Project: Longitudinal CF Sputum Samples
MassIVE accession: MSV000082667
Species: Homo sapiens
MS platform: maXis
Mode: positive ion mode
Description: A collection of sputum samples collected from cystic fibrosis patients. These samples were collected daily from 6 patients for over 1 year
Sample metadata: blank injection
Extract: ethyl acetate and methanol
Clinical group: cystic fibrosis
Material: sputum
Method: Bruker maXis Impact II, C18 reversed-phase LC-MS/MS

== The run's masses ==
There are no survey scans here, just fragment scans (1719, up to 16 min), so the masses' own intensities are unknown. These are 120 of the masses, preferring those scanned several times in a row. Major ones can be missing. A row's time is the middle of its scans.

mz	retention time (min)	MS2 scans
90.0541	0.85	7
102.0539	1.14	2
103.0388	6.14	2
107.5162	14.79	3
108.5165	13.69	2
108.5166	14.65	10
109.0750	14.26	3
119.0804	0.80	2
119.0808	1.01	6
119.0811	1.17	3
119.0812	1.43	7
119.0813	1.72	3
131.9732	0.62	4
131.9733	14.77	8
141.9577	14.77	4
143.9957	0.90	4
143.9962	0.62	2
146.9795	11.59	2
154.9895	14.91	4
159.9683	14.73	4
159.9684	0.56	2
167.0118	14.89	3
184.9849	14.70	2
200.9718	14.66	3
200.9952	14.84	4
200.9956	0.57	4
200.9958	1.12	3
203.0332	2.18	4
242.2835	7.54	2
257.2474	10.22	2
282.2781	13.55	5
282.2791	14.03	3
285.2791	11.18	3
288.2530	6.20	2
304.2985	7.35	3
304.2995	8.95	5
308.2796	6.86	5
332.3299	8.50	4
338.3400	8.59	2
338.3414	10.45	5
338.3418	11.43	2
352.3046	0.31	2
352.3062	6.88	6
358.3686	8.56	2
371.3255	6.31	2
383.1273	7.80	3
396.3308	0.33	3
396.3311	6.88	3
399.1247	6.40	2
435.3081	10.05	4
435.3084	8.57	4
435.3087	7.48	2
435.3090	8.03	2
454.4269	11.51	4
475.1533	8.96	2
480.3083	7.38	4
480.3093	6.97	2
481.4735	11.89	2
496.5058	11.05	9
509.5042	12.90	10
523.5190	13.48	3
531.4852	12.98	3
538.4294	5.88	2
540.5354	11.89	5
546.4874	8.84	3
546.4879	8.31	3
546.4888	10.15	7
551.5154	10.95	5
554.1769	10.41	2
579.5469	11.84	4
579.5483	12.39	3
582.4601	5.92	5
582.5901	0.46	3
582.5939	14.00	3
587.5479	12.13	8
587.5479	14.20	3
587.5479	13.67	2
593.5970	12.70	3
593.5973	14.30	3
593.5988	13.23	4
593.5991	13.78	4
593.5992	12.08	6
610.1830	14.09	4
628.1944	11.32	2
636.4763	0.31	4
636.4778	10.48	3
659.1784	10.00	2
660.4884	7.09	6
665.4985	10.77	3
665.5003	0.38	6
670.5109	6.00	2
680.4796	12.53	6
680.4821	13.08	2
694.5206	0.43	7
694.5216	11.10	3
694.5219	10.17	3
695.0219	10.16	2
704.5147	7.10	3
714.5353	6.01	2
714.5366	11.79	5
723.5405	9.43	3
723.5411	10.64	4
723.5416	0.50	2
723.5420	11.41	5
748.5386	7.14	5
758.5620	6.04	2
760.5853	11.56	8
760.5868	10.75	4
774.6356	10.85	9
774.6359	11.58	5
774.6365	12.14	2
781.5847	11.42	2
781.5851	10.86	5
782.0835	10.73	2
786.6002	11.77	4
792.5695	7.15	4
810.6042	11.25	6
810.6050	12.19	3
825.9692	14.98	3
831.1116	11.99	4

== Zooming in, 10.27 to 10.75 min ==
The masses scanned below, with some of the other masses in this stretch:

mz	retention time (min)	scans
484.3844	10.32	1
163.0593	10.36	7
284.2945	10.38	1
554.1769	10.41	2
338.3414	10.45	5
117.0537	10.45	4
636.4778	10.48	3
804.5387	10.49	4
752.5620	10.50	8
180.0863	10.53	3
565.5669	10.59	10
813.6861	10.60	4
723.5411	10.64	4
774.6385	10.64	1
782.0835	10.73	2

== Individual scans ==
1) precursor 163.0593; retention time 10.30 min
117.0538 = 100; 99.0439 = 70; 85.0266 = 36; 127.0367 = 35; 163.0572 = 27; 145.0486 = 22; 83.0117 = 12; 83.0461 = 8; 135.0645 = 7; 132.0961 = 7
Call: Mass differences fit H2O to 145.0486, CH2O2 to 117.0538, CH2O2 + H2O to 99.0439. Fragments with one fitting formula: 117.0538 C5H9O3+. No formula scored well. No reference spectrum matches.

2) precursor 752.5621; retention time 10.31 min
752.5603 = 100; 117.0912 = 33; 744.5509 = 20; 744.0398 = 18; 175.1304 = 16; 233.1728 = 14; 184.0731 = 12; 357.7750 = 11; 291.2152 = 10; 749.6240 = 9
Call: Ion formula probably C43H79NO7P+. A better scan would help confirm this.

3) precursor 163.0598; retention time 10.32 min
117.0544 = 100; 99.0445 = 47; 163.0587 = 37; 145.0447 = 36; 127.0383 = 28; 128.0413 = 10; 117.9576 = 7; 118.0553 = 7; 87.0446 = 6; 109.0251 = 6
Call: Ion formula C6H11O5+; adduct and structure open.
Peak assignments: 87.0446: C4H7O2+ (loss of C2H4O3); 99.0445: C5H7O2+ (loss of CH2O2 + H2O); 117.0544: C5H9O3+ (loss of CH2O2); 127.0383: C6H7O3+ (loss of 2 H2O); 163.0587: precursor

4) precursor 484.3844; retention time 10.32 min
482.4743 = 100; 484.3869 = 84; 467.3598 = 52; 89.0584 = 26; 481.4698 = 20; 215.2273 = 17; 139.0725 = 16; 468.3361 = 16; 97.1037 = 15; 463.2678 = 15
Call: Mass differences fit NH3 to 467.3598. Fragments with one fitting formula: 89.0584 C4H9O2+. Possible markers: 89.0584 (polyethylene glycol unit). No formula scored well. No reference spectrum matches.

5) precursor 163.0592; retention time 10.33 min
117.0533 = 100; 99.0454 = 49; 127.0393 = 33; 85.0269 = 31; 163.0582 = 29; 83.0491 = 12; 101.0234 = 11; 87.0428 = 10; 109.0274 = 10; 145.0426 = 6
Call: Ion formula C6H11O5+; adduct and structure open.
Peak assignments: 83.0491: C5H7O+ (loss of CH4O4); 85.0269: C4H5O2+ (loss of C2H6O3); 87.0428: C4H7O2+ (loss of C2H4O3); 101.0234: C4H5O3+ (loss of C2H6O2); 109.0274: C6H5O2+ (loss of 3 H2O); 117.0533: C5H9O3+ (loss of CH2O2); 127.0393: C6H7O3+ (loss of 2 H2O); 163.0582: precursor

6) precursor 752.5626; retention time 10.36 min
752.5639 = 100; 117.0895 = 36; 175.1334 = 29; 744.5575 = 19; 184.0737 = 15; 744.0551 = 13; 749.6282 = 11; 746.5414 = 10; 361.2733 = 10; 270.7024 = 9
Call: Ion formula probably C43H79NO7P+. A better scan would help confirm this.

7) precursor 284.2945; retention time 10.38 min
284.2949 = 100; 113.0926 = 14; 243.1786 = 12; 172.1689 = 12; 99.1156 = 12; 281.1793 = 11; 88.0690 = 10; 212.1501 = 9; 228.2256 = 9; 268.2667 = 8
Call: Ion formula probably C18H38NO+.

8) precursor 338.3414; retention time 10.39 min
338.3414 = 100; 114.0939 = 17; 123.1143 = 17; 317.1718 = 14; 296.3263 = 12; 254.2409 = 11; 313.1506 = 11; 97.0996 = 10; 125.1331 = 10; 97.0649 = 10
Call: Ion formula probably C22H44NO+. This spectrum alone may not be enough to confirm it.

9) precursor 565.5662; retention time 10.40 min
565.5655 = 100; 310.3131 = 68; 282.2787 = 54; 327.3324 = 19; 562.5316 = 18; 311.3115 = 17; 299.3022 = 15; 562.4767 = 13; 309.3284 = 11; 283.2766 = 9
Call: Ion formula C36H73N2O2+; adduct and structure open. A better scan would help confirm this.

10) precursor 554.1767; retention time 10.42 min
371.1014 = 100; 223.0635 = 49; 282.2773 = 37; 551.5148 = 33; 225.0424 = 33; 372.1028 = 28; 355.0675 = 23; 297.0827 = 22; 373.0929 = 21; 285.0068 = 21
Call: Likely siloxane background ion. A better scan would help confirm this.

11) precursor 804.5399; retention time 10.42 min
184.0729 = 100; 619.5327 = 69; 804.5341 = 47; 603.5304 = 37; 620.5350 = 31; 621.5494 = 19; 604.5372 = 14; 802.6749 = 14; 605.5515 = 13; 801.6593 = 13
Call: Likely the lipid PS 36:2;O (C42H78NO11P, [M+H]+).
Peak assignments: 184.0729: C5H15NO4P+; 604.5372: C35H75NO4P+; 605.5515: C39H73O4+; 619.5327: C39H71O5+; 621.5494: C39H73O5+; 804.5341: precursor

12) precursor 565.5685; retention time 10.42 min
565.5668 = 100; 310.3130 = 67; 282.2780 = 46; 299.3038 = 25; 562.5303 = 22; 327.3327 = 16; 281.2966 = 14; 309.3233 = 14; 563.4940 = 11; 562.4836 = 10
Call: Ion formula C36H73N2O2+; adduct and structure open. A better scan would help confirm this.

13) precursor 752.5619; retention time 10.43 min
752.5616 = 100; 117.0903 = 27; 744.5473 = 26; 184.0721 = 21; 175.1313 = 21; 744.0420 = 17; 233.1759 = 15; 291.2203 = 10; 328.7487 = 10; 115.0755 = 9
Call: Ion formula probably C43H79NO7P+. A better scan would help confirm this.

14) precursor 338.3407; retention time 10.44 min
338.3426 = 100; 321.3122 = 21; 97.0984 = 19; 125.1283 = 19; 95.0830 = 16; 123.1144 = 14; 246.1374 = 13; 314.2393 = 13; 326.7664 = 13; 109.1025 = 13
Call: Ion formula probably C22H44NO+. Much of the strong signal is not assigned to this ion.

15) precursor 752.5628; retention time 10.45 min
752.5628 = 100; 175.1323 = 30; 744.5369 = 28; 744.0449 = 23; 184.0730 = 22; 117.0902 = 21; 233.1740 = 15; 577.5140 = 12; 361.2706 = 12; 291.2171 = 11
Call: Ion formula probably C43H79NO7P+. A better scan would help confirm this.

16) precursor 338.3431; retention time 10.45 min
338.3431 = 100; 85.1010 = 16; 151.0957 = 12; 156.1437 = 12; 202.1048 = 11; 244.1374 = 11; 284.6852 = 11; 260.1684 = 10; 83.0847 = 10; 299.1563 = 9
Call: Fragments with one fitting formula: 85.1010 C6H13+, 83.0847 C6H11+. No formula scored well. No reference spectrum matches.

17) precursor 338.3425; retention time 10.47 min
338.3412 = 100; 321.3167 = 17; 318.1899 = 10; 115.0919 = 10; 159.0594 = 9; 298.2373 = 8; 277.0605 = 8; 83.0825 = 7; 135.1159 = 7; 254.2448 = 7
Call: Ion formula probably C22H44NO+. This spectrum alone may not be enough to confirm it.

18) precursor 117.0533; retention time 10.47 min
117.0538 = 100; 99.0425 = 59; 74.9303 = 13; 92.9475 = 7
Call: Likely formula C5H8O3 ([M+H]+, ion C5H9O3+). A better scan would help confirm this.
Structure candidates for C5H8O3 [M+H]+, most likely first: Levulinic acid, CC(=O)CCC(=O)O: 21%; other: 79%
Peak assignments: 99.0425: C5H7O2+ (loss of H2O); 117.0538: precursor

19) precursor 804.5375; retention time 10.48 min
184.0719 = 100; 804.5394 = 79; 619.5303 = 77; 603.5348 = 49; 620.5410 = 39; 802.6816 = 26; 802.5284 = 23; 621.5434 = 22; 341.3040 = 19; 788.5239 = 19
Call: Likely the lipid PS 36:2;O (C42H78NO11P, [M+H]+).
Peak assignments: 184.0719: C5H15NO4P+; 341.3040: C21H41O3+; 603.5348: C39H71O4+; 619.5303: C39H71O5+; 621.5434: C39H73O5+; 804.5394: precursor

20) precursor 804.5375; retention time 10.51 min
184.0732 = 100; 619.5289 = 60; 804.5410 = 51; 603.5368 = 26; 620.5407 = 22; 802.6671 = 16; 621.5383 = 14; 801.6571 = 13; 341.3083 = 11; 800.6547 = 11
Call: Likely the lipid PS 36:2;O (C42H78NO11P, [M+H]+).
Peak assignments: 184.0732: C5H15NO4P+; 603.5368: C39H71O4+; 619.5289: C39H71O5+; 804.5410: precursor

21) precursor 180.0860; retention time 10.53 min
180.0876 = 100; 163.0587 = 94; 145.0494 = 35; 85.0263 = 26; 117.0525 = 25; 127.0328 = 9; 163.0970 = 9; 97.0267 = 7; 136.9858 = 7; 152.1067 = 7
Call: Ion formula probably C6H14NO5+. A better scan would help confirm this.
Peak assignments: 97.0267: C5H5O2+; 145.0494: C6H9O4+ (loss of H2O + NH3); 163.0587: C6H11O5+ (loss of NH3); 180.0876: precursor

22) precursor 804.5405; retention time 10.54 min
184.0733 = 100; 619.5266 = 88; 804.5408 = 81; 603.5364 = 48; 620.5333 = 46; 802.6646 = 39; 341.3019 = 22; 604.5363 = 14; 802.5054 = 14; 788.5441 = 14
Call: Likely the lipid PS 36:2;O (C42H78NO11P, [M+H]+).
Peak assignments: 184.0733: C5H15NO4P+; 341.3019: C21H41O3+; 603.5364: C39H71O4+; 604.5363: C35H75NO4P+; 619.5266: C39H71O5+; 620.5333: C35H75NO5P+; 804.5408: precursor

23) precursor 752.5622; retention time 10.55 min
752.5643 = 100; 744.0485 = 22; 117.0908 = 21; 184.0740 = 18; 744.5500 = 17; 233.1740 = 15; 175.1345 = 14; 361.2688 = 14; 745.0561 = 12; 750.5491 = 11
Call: Ion formula probably C43H79NO7P+. A better scan would help confirm this.

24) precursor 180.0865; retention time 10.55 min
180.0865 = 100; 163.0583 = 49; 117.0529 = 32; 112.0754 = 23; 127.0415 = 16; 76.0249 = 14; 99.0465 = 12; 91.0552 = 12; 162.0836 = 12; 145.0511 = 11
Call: Ion formula C6H14NO5+; adduct and structure open.

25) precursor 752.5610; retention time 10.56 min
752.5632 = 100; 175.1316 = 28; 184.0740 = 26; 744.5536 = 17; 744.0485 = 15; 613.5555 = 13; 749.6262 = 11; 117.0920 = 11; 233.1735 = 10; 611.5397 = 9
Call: Ion formula probably C43H79NO7P+. A better scan would help confirm this.
Peak assignments: 117.0920: C6H13O2+; 175.1316: C9H19O3+; 233.1735: C12H25O4+; 611.5397: C41H71O3+; 613.5555: C41H73O3+; 752.5632: precursor

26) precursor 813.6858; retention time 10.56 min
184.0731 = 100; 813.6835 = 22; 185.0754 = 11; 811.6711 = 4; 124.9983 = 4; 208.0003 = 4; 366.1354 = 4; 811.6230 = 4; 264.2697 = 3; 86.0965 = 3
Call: Fragments are those of a sphingomyelin. Mass fits SM 42:2;O2, C47H93N2O6P, as [M+H]+.
Peak assignments: 184.0731: C5H15NO4P+; 208.0003: C5H7NO6P+; 813.6835: precursor

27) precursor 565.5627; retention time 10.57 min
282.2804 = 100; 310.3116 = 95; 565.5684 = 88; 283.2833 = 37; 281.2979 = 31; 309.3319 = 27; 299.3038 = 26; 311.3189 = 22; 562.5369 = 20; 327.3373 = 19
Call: [M+H]+ of C36H72N2O2; a weak lead is N-[2-(hexadecanoylamino)ethyl]octadecanamide, CCCCCCCCCCCCCCCCCC(=O)NCCNC(=O)CCCCCCCCCCCCCCC or something close to it.
Structure candidates for C36H72N2O2 [M+H]+, most likely first: N-[2-(hexadecanoylamino)ethyl]octadecanamide, CCCCCCCCCCCCCCCCCC(=O)NCCNC(=O)CCCCCCCCCCCCCCC: 41%; other: 59%
Peak assignments: 282.2804: C18H36NO+; 299.3038: C18H39N2O+; 310.3116: C20H40NO+; 327.3373: C20H43N2O+; 565.5684: precursor

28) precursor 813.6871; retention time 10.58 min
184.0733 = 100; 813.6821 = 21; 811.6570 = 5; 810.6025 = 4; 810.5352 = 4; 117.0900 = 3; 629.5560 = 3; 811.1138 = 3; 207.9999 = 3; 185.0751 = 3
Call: Fragments are those of a sphingomyelin. Mass fits SM 42:2;O2, C47H93N2O6P, as [M+H]+.
Peak assignments: 184.0733: C5H15NO4P+; 813.6821: precursor

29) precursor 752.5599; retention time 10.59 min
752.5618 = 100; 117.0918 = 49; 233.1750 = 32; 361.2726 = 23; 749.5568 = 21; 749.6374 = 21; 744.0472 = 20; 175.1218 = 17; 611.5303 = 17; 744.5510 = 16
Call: Ion formula C43H79NO7P+; adduct and structure open. A better scan would help confirm this.

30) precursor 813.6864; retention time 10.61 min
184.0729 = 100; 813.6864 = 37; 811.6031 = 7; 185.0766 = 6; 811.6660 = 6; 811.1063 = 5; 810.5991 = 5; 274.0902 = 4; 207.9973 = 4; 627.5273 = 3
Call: Fragments are those of a sphingomyelin. Mass fits SM 42:2;O2, C47H93N2O6P, as [M+H]+.
Peak assignments: 184.0729: C5H15NO4P+; 813.6864: precursor

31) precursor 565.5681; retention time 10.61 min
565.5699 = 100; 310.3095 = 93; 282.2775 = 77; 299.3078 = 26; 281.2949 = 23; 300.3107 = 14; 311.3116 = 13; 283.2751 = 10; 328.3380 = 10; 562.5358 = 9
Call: [M+H]+ of C36H72N2O2; a weak lead is N-[2-(hexadecanoylamino)ethyl]octadecanamide, CCCCCCCCCCCCCCCCCC(=O)NCCNC(=O)CCCCCCCCCCCCCCC or something close to it.
Structure candidates for C36H72N2O2 [M+H]+, most likely first: N-[2-(hexadecanoylamino)ethyl]octadecanamide, CCCCCCCCCCCCCCCCCC(=O)NCCNC(=O)CCCCCCCCCCCCCCC: 40%; other: 60%
Peak assignments: 281.2949: C18H37N2+; 282.2775: C18H36NO+; 283.2751: C17H35N2O+; 310.3095: C20H40NO+; 565.5699: precursor

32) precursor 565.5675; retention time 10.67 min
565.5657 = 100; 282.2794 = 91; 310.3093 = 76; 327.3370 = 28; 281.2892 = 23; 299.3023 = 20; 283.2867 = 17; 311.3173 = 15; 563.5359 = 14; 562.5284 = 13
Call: Ion formula probably C36H73N2O2+. This spectrum alone may not be enough to confirm it.
Structure candidates for C36H72N2O2 [M+H]+, most likely first: N-[2-(hexadecanoylamino)ethyl]octadecanamide, CCCCCCCCCCCCCCCCCC(=O)NCCNC(=O)CCCCCCCCCCCCCCC: 8%; CCCCCCCCCCCCCCCC(=O)NCCN(CC)C(=O)CCCCCCCCCCCCCCC (in silico): 4%; other: 88%
Peak assignments: 282.2794: C18H36NO+; 299.3023: C18H39N2O+; 310.3093: C20H40NO+; 327.3370: C20H43N2O+; 565.5657: precursor

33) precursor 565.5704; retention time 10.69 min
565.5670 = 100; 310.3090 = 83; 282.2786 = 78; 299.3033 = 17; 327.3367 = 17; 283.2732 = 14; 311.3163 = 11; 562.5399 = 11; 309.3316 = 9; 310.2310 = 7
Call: [M+H]+ of C36H72N2O2; a weak lead is N-[2-(hexadecanoylamino)ethyl]octadecanamide, CCCCCCCCCCCCCCCCCC(=O)NCCNC(=O)CCCCCCCCCCCCCCC or something close to it.
Structure candidates for C36H72N2O2 [M+H]+, most likely first: N-[2-(hexadecanoylamino)ethyl]octadecanamide, CCCCCCCCCCCCCCCCCC(=O)NCCNC(=O)CCCCCCCCCCCCCCC: 40%; other: 60%
Peak assignments: 282.2786: C18H36NO+; 283.2732: C17H35N2O+; 299.3033: C18H39N2O+; 310.3090: C20H40NO+; 327.3367: C20H43N2O+; 565.5670: precursor

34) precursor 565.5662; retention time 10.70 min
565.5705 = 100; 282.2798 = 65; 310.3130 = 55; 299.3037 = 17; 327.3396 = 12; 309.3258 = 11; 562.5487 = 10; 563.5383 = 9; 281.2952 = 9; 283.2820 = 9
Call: [M+H]+ of C36H72N2O2; a weak lead is N-[2-(hexadecanoylamino)ethyl]octadecanamide, CCCCCCCCCCCCCCCCCC(=O)NCCNC(=O)CCCCCCCCCCCCCCC or something close to it.

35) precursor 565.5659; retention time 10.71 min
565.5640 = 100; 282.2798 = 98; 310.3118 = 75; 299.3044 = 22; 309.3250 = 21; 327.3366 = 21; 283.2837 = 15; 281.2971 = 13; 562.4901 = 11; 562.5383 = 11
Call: [M+H]+ of C36H72N2O2; a weak lead is N-[2-(hexadecanoylamino)ethyl]octadecanamide, CCCCCCCCCCCCCCCCCC(=O)NCCNC(=O)CCCCCCCCCCCCCCC or something close to it.
Structure candidates for C36H72N2O2 [M+H]+, most likely first: N-[2-(hexadecanoylamino)ethyl]octadecanamide, CCCCCCCCCCCCCCCCCC(=O)NCCNC(=O)CCCCCCCCCCCCCCC: 41%; other: 59%
Peak assignments: 282.2798: C18H36NO+; 299.3044: C18H39N2O+; 309.3250: C20H41N2+; 310.3118: C20H40NO+; 327.3366: C20H43N2O+; 565.5640: precursor

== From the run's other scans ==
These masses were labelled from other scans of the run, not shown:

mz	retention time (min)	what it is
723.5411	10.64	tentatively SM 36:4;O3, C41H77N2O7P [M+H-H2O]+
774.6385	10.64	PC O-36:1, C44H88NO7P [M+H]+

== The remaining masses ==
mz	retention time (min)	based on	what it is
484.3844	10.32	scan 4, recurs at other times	not assigned (perhaps background, or a peak's tail)
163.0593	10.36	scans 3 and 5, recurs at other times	C6H11O5+ (perhaps background, or a peak's tail)
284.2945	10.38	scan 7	tentatively C18H38NO+
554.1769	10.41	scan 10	probably a siloxane background ion
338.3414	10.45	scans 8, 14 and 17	tentatively C22H44NO+
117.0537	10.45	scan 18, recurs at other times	probably C5H8O3 [M+H]+ (perhaps background, or a peak's tail)
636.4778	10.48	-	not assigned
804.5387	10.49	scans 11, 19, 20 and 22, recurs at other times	likely PS 36:2;O, C42H78NO11P [M+H]+ (perhaps background, or a peak's tail)
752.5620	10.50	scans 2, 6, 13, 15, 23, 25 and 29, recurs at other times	tentatively C43H79NO7P+ (perhaps background, or a peak's tail)
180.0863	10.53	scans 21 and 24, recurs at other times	tentatively C6H14NO5+ (perhaps background, or a peak's tail)
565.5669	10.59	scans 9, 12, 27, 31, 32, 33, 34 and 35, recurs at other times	tentatively N-[2-(hexadecanoylamino)ethyl]octadecanamide or an isomer, C36H72N2O2 [M+H]+, usually a lab contaminant (perhaps background, or a peak's tail)
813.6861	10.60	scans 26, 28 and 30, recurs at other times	SM 42:2;O2, C47H93N2O6P [M+H]+ (perhaps background, or a peak's tail)
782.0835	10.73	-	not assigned